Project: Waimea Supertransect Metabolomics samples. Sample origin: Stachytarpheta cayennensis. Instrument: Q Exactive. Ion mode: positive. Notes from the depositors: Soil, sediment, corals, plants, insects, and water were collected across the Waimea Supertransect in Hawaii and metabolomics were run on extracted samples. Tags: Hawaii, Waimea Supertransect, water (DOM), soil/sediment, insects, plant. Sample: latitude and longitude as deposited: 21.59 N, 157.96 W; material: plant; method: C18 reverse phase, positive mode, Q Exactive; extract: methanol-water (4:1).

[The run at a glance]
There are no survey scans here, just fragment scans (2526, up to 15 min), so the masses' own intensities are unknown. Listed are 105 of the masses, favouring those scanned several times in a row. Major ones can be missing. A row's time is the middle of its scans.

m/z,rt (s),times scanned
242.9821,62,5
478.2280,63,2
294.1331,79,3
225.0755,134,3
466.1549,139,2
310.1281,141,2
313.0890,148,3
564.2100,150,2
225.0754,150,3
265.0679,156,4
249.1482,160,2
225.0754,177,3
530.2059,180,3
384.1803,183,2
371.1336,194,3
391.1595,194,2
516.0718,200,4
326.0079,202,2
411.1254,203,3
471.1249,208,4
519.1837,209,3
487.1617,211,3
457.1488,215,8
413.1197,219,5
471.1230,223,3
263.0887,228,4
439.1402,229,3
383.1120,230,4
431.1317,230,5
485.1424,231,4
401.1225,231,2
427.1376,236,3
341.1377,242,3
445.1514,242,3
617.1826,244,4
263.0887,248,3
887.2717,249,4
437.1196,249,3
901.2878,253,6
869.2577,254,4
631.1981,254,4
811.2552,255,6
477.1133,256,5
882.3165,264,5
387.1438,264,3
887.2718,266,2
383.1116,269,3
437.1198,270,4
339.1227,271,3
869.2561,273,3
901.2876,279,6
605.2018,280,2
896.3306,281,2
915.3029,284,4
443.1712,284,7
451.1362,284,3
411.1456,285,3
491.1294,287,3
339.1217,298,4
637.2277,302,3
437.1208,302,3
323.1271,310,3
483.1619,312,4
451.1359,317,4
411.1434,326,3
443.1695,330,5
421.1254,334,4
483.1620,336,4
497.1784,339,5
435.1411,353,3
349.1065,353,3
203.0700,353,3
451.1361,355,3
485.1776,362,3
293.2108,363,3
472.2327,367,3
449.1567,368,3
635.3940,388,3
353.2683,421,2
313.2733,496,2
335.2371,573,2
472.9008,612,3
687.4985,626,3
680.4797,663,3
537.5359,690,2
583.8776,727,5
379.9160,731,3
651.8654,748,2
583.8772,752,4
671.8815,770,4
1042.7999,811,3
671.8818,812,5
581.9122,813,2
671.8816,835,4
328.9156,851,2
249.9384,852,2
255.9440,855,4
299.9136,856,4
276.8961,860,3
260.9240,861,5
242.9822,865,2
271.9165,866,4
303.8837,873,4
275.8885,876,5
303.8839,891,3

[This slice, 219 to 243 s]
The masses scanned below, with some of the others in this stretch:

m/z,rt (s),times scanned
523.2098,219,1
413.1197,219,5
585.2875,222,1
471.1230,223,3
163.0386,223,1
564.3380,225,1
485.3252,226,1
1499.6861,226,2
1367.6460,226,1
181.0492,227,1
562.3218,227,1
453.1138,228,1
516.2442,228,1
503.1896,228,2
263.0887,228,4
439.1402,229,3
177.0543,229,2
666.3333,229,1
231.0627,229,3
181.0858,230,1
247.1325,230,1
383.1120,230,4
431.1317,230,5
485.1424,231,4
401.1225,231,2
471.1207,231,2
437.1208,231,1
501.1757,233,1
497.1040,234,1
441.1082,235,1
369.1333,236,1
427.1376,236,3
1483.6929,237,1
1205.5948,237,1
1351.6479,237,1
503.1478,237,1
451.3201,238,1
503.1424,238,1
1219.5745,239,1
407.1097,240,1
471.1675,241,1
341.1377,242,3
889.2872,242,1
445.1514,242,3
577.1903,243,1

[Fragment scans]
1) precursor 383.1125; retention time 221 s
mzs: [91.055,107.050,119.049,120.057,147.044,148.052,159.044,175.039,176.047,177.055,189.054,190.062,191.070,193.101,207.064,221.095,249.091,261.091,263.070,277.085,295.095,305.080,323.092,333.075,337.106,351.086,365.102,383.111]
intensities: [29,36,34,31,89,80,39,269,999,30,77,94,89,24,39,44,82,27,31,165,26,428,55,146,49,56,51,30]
Likely formula C21H18O7 ([M+H]+, ion C21H19O7+).
Annotated peaks:
  383.111: precursor
  365.102: C21H17O6+
  351.086: C20H15O6+
  323.092: C19H15O5+
  305.080: C19H13O4+
  277.085: C18H13O3+
  249.091: C17H13O2+
  221.095: C16H13O+
  191.070: C11H11O3+
  189.054: C11H9O3+
  176.047: C10H8O3+•
  175.039: C10H7O3+
  147.044: C9H7O2+

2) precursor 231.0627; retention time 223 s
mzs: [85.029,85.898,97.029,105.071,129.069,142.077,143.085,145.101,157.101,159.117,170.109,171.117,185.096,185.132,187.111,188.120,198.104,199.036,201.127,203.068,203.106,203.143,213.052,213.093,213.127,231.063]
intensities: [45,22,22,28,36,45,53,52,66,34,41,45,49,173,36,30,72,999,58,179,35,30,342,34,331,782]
Likely formula C11H12O4 ([M+Na]+, ion C11H12NaO4+). This scan alone may not settle the call.
Annotated peaks:
  231.063: precursor
  213.052: C11H10NaO3+
  203.068: C10H12NaO3+
  199.036: C10H8NaO3+
  85.029: C4H5O2+

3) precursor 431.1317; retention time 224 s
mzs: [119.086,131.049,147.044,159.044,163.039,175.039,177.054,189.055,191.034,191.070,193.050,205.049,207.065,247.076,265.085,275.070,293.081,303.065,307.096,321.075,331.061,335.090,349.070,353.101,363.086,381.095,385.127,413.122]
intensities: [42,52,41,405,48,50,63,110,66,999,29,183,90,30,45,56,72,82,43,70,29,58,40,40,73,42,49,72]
Likely calcium adduct ion: CaC16H27N2O9+.

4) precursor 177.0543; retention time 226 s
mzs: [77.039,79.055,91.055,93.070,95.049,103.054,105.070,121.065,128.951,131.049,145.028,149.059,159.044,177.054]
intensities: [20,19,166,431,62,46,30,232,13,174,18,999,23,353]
The ion is C10H9O3+.
Annotated peaks:
  177.054: precursor
  149.059: C9H9O2+
  131.049: C9H7O+
  121.065: C8H9O+
  103.054: C8H7+
  95.049: C6H7O+
  93.070: C7H9+
  91.055: C7H7+

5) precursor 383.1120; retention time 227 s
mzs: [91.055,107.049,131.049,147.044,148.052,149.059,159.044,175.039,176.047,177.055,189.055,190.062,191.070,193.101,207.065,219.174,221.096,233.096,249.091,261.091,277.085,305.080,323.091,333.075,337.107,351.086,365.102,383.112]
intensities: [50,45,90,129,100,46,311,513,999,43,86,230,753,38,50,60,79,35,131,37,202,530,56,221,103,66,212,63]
The ion is C21H19O7+.
Annotated peaks:
  383.112: precursor
  365.102: C21H17O6+
  351.086: C20H15O6+
  337.107: C20H17O5+
  333.075: C20H13O5+
  323.091: C19H15O5+
  305.080: C19H13O4+
  277.085: C18H13O3+
  249.091: C17H13O2+
  221.096: C16H13O+
  207.065: C11H11O4+
  191.070: C11H11O3+
  190.062: C11H10O3+•
  189.055: C11H9O3+
  177.055: C10H9O3+
  176.047: C10H8O3+•
  175.039: C10H7O3+
  159.044: C10H7O2+
  149.059: C9H9O2+
  148.052: C9H8O2+•
  147.044: C9H7O2+
  131.049: C9H7O+
  107.049: C7H7O+
  91.055: C7H7+

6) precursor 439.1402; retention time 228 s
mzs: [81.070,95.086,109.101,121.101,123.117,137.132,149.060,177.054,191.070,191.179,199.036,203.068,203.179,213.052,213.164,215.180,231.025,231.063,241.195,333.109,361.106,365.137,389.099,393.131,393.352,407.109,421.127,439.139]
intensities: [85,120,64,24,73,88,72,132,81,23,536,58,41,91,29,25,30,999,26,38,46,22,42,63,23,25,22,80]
Fragments with one fitting formula: 137.132 C10H17+, 123.117 C9H15+, 109.101 C8H13+, 95.086 C7H11+, 81.070 C6H9+.

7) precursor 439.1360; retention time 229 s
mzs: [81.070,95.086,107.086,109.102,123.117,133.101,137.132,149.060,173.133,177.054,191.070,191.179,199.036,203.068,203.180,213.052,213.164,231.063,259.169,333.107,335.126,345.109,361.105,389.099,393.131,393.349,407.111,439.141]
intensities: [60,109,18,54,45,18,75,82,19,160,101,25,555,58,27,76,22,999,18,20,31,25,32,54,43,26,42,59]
Best ion formula, uncertain: C22H24NaO8+. This ion alone may not settle the call.
Annotated peaks:
  439.141: precursor
  407.111: C21H20NaO7+
  393.131: C21H22NaO6+
  231.063: C11H12NaO4+
  213.052: C11H10NaO3+
  203.068: C10H12NaO3+
  199.036: C10H8NaO3+
  191.070: C11H11O3+
  177.054: C10H9O3+
  149.060: C9H9O2+
  137.132: C10H17+
  123.117: C9H15+
  109.102: C8H13+
  95.086: C7H11+
  81.070: C6H9+

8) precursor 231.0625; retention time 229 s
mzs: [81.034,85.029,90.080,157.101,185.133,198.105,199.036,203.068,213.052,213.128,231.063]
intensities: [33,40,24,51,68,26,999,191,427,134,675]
Best ion formula, uncertain: C11H12NaO4+.
Annotated peaks:
  231.063: precursor
  213.052: C11H10NaO3+
  203.068: C10H12NaO3+
  199.036: C10H8NaO3+
  85.029: C4H5O2+

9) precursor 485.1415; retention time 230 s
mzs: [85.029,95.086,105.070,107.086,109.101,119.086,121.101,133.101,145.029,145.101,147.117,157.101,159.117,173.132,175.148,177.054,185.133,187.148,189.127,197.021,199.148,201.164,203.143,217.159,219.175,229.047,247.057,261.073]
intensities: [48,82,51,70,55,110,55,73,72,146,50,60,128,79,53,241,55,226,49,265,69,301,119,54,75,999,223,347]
Best ion formula, uncertain: C23H26NaO10+. This scan alone may not settle the call.
Annotated peaks:
  261.073: C12H14NaO5+
  247.057: C11H12NaO5+
  229.047: C11H10NaO4+
  219.175: C15H23O+
  217.159: C15H21O+
  203.143: C14H19O+
  201.164: C15H21+
  199.148: C15H19+
  197.021: C10H6NaO3+
  189.127: C13H17O+
  187.148: C14H19+
  185.133: C14H17+
  177.054: C10H9O3+
  175.148: C13H19+
  173.132: C13H17+
  159.117: C12H15+
  157.101: C12H13+
  147.117: C11H15+
  145.101: C11H13+
  145.029: C9H5O2+
  133.101: C10H13+
  121.101: C9H13+
  119.086: C9H11+
  109.101: C8H13+
  107.086: C8H11+
  105.070: C8H9+
  95.086: C7H11+
  85.029: C4H5O2+

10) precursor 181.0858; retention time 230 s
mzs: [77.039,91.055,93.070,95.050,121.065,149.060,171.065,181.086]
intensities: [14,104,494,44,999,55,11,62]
The ion is C10H13O3+.
Annotated peaks:
  181.086: precursor
  149.060: C9H9O2+
  121.065: C8H9O+
  95.050: C6H7O+
  93.070: C7H9+
  91.055: C7H7+
Structure candidates for C10H14O4 [M+H-H2O]+, most likely first:
  1-(4-hydroxy-3,5-dimethoxyphenyl)ethanol, COc1cc(C(C)O)cc(OC)c1O, p=18%
  4-(2-hydroxyethyl)-2,6-dimethoxyphenol, COc1cc(CCO)cc(OC)c1O, p=4%
  not listed, p=78%

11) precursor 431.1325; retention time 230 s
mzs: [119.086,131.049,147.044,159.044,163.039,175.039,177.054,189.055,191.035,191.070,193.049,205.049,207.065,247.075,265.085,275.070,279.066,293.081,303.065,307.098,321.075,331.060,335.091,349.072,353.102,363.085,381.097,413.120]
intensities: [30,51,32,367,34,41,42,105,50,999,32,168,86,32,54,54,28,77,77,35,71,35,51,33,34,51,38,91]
Likely calcium adduct ion: CaC16H27N2O9+.

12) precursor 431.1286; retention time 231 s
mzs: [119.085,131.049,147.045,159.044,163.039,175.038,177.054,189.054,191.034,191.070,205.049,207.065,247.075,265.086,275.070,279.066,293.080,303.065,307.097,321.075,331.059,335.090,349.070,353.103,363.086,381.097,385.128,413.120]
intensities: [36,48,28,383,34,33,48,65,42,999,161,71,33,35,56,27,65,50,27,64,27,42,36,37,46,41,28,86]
Likely calcium adduct ion: CaC16H27N2O9+.

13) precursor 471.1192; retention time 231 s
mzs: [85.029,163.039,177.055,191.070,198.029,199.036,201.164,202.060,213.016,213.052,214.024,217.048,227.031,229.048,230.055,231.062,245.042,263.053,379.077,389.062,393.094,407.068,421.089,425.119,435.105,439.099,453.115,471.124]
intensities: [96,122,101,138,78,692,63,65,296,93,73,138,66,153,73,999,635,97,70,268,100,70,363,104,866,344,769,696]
Fragments with one fitting formula: 85.029 C4H5O2+.

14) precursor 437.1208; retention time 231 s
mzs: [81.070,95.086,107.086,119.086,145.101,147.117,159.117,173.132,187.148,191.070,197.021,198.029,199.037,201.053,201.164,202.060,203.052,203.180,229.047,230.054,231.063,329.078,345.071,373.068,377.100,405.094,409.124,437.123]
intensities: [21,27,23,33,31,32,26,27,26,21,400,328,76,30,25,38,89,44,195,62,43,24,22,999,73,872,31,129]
Likely formula C22H22O8 ([M+Na]+, ion C22H22NaO8+).
Annotated peaks:
  437.123: precursor
  405.094: C21H18NaO7+
  377.100: C20H18NaO6+
  231.063: C11H12NaO4+
  229.047: C11H10NaO4+
  203.052: C6H12NaO6+
  199.037: C10H8NaO3+
  198.029: C10H7NaO3+•
  197.021: C10H6NaO3+

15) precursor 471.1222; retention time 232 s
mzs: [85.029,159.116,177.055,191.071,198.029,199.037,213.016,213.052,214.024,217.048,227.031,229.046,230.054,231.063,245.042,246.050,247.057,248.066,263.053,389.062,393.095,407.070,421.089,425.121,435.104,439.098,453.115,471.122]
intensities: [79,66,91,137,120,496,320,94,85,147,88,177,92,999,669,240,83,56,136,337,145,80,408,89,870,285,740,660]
Fragments with one fitting formula: 85.029 C4H5O2+.

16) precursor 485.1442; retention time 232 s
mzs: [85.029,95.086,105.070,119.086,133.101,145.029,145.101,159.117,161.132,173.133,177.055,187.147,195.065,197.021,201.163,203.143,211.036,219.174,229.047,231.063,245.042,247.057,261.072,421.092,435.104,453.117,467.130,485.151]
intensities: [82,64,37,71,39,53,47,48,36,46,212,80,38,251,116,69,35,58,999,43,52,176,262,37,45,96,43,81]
Fragments with one fitting formula: 119.086 C9H11+, 95.086 C7H11+, 85.029 C4H5O2+.

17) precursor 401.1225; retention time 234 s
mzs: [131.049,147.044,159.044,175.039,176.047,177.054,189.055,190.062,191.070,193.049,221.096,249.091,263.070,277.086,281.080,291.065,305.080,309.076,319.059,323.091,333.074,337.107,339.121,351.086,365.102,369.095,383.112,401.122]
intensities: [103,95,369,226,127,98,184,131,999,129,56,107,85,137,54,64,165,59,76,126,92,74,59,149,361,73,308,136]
The ion is C21H21O8+.
Annotated peaks:
  401.122: precursor
  383.112: C21H19O7+
  365.102: C21H17O6+
  337.107: C20H17O5+
  323.091: C19H15O5+
  319.059: C19H11O5+
  309.076: C18H13O5+
  305.080: C19H13O4+
  291.065: C18H11O4+
  277.086: C18H13O3+
  263.070: C17H11O3+
  249.091: C17H13O2+
  221.096: C16H13O+
  193.049: C10H9O4+
  191.070: C11H11O3+
  190.062: C11H10O3+•
  189.055: C11H9O3+
  177.054: C10H9O3+
  176.047: C10H8O3+•
  175.039: C10H7O3+
  159.044: C10H7O2+
  147.044: C9H7O2+
  131.049: C9H7O+

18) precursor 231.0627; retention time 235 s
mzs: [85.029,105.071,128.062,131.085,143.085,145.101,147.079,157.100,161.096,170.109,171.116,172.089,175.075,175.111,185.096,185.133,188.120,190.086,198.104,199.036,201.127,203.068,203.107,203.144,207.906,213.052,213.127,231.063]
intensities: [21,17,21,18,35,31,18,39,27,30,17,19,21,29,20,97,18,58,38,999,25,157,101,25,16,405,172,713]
Likely formula C11H12O4 ([M+Na]+, ion C11H12NaO4+). This scan alone may not settle the call.
Annotated peaks:
  231.063: precursor
  213.052: C11H10NaO3+
  203.068: C10H12NaO3+
  199.036: C10H8NaO3+

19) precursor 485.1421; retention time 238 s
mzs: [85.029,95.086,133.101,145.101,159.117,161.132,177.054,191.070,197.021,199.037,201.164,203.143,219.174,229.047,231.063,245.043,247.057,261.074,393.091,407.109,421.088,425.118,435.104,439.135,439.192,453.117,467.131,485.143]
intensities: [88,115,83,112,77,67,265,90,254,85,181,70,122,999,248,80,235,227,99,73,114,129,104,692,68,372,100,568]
Likely formula C23H26O10 ([M+Na]+, ion C23H26NaO10+). This scan alone may not settle the call.
Annotated peaks:
  485.143: precursor
  467.131: C23H24NaO9+
  453.117: C22H22NaO9+
  439.135: C22H24NaO8+
  261.074: C12H14NaO5+
  245.043: C11H10NaO5+
  231.063: C11H12NaO4+
  229.047: C11H10NaO4+
  219.174: C15H23O+
  203.143: C14H19O+
  201.164: C15H21+
  199.037: C10H8NaO3+
  197.021: C10H6NaO3+
  191.070: C11H11O3+
  177.054: C10H9O3+
  161.132: C12H17+
  159.117: C12H15+
  145.101: C11H13+
  133.101: C10H13+
  95.086: C7H11+
  85.029: C4H5O2+

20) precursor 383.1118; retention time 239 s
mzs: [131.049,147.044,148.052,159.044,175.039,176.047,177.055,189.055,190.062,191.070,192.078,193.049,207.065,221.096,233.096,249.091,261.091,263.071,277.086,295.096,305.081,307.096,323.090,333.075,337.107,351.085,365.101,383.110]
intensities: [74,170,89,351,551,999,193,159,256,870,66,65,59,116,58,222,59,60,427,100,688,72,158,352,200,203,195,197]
Likely formula C21H18O7 ([M+H]+, ion C21H19O7+).
Annotated peaks:
  383.110: precursor
  337.107: C20H17O5+
  333.075: C20H13O5+
  307.096: C19H15O4+
  305.081: C19H13O4+
  277.086: C18H13O3+
  263.071: C17H11O3+
  261.091: C18H13O2+
  249.091: C17H13O2+
  233.096: C17H13O+
  221.096: C16H13O+
  207.065: C11H11O4+
  193.049: C10H9O4+
  191.070: C11H11O3+
  190.062: C11H10O3+•
  189.055: C11H9O3+
  177.055: C10H9O3+
  176.047: C10H8O3+•
  175.039: C10H7O3+
  159.044: C10H7O2+
  147.044: C9H7O2+
  131.049: C9H7O+

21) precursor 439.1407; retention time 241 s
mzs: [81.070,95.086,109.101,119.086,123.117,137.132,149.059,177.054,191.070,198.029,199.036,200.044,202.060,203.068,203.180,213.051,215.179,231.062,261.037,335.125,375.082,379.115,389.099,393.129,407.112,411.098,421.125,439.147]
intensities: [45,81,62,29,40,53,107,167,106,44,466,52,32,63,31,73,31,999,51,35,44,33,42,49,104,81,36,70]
Fragments with one fitting formula: 137.132 C10H17+, 109.101 C8H13+, 95.086 C7H11+.

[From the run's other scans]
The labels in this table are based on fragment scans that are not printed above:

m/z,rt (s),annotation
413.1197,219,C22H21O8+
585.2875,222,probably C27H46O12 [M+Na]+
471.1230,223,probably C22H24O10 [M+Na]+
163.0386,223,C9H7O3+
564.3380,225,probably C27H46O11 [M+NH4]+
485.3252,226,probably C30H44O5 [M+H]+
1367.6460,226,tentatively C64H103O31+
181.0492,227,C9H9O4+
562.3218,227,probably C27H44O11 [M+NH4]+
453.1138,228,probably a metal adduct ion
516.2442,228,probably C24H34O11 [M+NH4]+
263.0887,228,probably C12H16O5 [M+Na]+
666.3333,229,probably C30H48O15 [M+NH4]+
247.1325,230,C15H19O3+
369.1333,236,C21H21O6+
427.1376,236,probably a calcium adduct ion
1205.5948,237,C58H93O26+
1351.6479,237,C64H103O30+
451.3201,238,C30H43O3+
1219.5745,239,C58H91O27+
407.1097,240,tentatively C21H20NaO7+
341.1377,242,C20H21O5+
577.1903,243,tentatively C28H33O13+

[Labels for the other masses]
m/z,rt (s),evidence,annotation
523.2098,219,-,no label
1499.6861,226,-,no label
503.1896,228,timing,probably [2M+Na]+ of the molecule that gives 263.0887 (C12H16O5)
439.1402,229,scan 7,tentatively C22H24NaO8+
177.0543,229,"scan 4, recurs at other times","C10H9O3+ (perhaps background, or a peak's tail)"
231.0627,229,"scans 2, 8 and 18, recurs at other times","probably C11H12O4 [M+Na]+ (perhaps background, or a peak's tail)"
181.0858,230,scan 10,C10H13O3+
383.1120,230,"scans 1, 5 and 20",probably C21H18O7 [M+H]+
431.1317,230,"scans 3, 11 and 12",probably a calcium adduct ion
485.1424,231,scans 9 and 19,probably C23H26O10 [M+Na]+
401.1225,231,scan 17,C21H21O8+
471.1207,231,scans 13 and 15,no label
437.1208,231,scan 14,probably C22H22O8 [M+Na]+
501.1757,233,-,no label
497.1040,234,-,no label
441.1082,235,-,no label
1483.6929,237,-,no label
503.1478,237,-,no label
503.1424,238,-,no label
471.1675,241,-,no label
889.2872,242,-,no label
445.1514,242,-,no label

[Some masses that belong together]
- At 228 s, 2 masses probably come from one molecule, C12H16O5: 263.0887 [M+Na]+ and 503.1896 [2M+Na]+.